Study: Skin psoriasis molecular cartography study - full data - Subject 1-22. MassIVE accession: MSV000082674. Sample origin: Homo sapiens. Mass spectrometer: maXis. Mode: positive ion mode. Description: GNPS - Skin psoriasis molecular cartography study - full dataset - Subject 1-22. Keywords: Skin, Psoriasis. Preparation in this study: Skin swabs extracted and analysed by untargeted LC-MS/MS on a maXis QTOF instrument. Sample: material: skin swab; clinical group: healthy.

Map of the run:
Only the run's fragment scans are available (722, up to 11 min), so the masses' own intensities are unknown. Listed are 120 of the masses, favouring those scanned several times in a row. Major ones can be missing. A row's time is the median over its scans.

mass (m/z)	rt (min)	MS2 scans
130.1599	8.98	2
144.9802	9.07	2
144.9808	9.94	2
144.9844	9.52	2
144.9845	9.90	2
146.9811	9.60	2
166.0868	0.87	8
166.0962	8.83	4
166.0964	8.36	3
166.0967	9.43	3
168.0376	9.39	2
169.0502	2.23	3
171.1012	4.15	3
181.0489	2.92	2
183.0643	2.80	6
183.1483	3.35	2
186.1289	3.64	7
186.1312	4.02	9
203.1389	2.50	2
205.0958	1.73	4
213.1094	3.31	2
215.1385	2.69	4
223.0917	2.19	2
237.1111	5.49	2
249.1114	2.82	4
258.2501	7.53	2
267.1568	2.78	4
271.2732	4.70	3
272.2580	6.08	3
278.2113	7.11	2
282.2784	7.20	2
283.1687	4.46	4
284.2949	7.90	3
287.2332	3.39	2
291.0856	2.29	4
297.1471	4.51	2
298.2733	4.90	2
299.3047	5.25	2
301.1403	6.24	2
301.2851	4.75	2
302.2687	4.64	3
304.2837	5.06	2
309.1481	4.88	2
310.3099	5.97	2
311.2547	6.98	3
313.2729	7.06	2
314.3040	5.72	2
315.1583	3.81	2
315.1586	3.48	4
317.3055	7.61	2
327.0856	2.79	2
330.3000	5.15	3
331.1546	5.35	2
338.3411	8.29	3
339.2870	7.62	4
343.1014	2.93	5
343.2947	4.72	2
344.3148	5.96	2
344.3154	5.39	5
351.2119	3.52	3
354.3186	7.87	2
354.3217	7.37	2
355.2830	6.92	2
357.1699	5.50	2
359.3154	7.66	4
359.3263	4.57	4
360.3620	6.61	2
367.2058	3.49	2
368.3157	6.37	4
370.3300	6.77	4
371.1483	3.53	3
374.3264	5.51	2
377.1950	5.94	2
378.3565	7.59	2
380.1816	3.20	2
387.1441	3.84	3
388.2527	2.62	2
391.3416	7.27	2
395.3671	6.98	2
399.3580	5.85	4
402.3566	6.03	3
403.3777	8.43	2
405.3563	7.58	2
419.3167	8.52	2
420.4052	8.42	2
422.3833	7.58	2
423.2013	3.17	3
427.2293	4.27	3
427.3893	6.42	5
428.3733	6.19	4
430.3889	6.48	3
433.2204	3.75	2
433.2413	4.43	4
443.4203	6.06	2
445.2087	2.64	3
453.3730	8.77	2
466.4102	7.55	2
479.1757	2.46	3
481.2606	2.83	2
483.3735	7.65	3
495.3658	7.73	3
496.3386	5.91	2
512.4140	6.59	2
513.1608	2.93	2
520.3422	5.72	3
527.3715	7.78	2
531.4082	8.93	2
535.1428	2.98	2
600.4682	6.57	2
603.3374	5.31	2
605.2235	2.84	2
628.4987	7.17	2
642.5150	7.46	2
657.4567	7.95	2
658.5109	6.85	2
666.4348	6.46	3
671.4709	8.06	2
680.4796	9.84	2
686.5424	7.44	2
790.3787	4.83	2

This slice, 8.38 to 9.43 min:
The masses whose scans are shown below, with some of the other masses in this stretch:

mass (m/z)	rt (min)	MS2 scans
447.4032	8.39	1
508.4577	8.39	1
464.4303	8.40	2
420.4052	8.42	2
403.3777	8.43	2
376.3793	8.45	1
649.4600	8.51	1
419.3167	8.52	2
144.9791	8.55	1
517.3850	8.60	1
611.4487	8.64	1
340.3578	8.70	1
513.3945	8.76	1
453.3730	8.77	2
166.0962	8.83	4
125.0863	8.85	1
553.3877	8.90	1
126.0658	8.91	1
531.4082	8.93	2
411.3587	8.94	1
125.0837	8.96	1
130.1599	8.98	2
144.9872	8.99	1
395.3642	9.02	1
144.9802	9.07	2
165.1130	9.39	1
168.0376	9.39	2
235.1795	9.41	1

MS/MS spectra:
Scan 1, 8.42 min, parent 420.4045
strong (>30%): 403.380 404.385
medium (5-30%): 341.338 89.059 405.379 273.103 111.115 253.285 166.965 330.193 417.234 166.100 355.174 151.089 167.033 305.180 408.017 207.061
[M+NH4]+ of C24H50O4; a weak lead is 2-[2-(2-octadecoxyethoxy)ethoxy]ethanol, CCCCCCCCCCCCCCCCCCOCCOCCOCCO or something close to it. This scan alone may not settle the call. (p = 0.50).
Peak formulas, by exact mass:
  m/z 403.380 C24H51O4+

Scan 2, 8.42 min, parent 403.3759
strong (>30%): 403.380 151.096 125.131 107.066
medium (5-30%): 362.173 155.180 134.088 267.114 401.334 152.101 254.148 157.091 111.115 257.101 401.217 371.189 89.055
Elutes with scan 1, and together they fit one molecule, C24H50O4, as [M+NH4]+ there and [M+H]+ here. That would make the ion C24H51O4+.

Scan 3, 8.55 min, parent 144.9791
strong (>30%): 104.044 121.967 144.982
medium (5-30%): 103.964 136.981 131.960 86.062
Likely inorganic or metal-containing ion. This scan alone may not settle the call. (p = 0.57)

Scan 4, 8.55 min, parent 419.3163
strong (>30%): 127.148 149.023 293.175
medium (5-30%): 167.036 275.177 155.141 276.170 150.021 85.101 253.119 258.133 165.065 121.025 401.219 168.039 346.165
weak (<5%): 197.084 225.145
[M+H]+ of C26H42O4; a weak lead is Diisononyl phthalate, CC(C)CCCCCCOC(=O)c1ccccc1C(=O)OCCCCCCC(C)C or something close to it. This scan alone may not settle the call. (p = 0.69).
Peak formulas, by exact mass:
  m/z 85.101 C6H13+
  m/z 127.148 C9H19+
  m/z 149.023 C8H5O3+
  m/z 293.175 C17H25O4+

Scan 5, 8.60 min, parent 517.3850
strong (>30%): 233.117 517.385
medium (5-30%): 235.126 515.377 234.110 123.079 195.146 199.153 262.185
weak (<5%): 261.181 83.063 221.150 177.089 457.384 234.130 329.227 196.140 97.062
Ion formula probably C32H53O5+. This scan alone may not settle the call. (p = 0.75).
Peak formulas, by exact mass:
  m/z 123.079 C8H11O+
  m/z 233.117 C14H17O3+
  m/z 517.385 C32H53O5+ precursor

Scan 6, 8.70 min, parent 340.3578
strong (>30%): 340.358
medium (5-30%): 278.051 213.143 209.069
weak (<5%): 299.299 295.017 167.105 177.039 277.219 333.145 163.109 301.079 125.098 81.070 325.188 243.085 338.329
Ion formula probably C22H46NO+. This scan alone may not settle the call.

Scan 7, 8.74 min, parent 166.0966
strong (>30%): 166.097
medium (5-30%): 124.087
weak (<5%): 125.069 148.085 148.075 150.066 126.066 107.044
C8H12N3O+; most likely C8H11N3O as [M+H]+. No structure assigned. (p = 0.84).
Peak formulas, by exact mass:
  m/z 124.087 C6H10N3+
  m/z 126.066 C5H8N3O+
  m/z 150.066 C7H8N3O+
  m/z 166.097 C8H12N3O+ precursor

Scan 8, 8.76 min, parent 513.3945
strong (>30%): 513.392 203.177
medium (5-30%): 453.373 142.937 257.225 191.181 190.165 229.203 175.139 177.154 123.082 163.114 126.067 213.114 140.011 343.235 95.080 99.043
Ion formula probably C33H53O4+. Much of the strong signal is not assigned to this ion.

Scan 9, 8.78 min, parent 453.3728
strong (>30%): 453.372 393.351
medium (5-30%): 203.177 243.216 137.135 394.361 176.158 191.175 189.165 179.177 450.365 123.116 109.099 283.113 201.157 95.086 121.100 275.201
Ion formula C31H49O2+; adduct and structure open.

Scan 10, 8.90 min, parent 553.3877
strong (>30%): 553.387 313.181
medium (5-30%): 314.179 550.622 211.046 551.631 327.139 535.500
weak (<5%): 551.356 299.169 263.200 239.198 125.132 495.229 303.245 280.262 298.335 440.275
Ion formula probably C33H54NaO5+. This scan alone may not settle the call.

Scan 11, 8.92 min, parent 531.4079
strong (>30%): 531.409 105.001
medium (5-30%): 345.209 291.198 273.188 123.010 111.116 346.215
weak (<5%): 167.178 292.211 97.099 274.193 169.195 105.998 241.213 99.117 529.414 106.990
[M+H]+ of C30H58O5S; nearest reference CCCCCCCCCCCCOC(=O)CCSCCC(=O)OCCCCCCC(O)CCCCC, or a close isomer. The spectrum does not place double bonds or branches.
Peak formulas, by exact mass:
  m/z 99.117 C7H15+
  m/z 105.001 C3H5O2S+
  m/z 111.116 C8H15+
  m/z 123.010 C3H7O3S+
  m/z 167.178 C12H23+
  m/z 169.195 C12H25+
  m/z 273.188 C15H29O2S+
  m/z 291.198 C15H31O3S+
  m/z 345.209 C18H33O4S+
  m/z 531.409 C30H59O5S+ precursor

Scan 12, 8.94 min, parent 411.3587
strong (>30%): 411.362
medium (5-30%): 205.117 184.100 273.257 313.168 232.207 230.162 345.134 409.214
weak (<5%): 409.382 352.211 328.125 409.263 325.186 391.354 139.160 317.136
Ion formula probably C29H47O+. This scan alone may not settle the call.

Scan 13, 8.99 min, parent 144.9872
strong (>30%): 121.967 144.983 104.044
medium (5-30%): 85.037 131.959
Likely inorganic or metal-containing ion. (p = 0.80)

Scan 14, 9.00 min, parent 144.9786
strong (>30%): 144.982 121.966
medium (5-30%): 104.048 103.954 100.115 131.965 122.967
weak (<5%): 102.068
Likely inorganic or metal-containing ion. (p = 0.80)

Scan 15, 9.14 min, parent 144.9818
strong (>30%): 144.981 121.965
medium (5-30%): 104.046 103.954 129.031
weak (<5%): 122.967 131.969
Likely inorganic or metal-containing ion. (p = 0.80)

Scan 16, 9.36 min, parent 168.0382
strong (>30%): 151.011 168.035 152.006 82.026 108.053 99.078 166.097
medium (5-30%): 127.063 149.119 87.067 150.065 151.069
Losses from the precursor: NH3 to 151.011. Tentative formulas, best first: C4H7N3NaO3+ 0.39. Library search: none.

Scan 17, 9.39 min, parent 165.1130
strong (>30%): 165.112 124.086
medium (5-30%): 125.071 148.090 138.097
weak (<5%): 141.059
Ion formula probably C8H13N4+. This scan alone may not settle the call. (p = 0.87).
Peak formulas, by exact mass:
  m/z 124.086 C6H10N3+
  m/z 165.112 C8H13N4+ precursor

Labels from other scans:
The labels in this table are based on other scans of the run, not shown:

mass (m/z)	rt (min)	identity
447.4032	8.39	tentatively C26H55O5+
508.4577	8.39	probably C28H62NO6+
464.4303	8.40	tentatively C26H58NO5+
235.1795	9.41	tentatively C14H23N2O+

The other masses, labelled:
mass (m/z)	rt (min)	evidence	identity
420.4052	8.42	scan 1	tentatively 2-[2-(2-octadecoxyethoxy)ethoxy]ethanol or an isomer, C24H50O4 [M+NH4]+, usually a lab contaminant
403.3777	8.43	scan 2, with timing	probably [M+H]+ of the molecule that gives 420.4052 (tentatively 2-[2-(2-octadecoxyethoxy)ethoxy]ethanol or an isomer), usually a lab contaminant
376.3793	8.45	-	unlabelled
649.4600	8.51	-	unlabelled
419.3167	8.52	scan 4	tentatively Diisononyl phthalate or an isomer, C26H42O4 [M+H]+, usually a lab contaminant
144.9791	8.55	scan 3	probably an inorganic or metal-containing ion
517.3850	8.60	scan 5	tentatively C32H53O5+
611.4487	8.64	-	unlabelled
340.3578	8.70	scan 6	tentatively C22H46NO+
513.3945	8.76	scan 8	tentatively C33H53O4+ (the spectrum may be mixed)
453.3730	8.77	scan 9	probably C31H49O2+
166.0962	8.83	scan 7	probably C8H11N3O [M+H]+
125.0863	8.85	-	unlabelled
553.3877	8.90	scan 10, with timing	tentatively C33H54NaO5+, though it may just be [M+Na]+ of the molecule that gives 531.4082 (tentatively CCCCCCCCCCCCOC(=O)CCSCCC(=O)OCCCCCCC(O)CCCCC or an isomer), usually a lab contaminant
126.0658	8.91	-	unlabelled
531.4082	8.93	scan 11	tentatively CCCCCCCCCCCCOC(=O)CCSCCC(=O)OCCCCCCC(O)CCCCC or an isomer, C30H58O5S [M+H]+, usually a lab contaminant
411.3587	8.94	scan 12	tentatively C29H47O+
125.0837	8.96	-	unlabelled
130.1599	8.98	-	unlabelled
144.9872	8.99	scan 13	probably an inorganic or metal-containing ion
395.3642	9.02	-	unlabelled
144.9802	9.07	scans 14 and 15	probably an inorganic or metal-containing ion
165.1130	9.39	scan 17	tentatively C8H13N4+
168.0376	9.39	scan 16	unlabelled

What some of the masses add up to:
- At 8.42 min, 2 masses probably come from one molecule, tentatively 2-[2-(2-octadecoxyethoxy)ethoxy]ethanol or an isomer (C24H50O4), usually a lab contaminant: 420.4052 [M+NH4]+ and 403.3777 [M+H]+.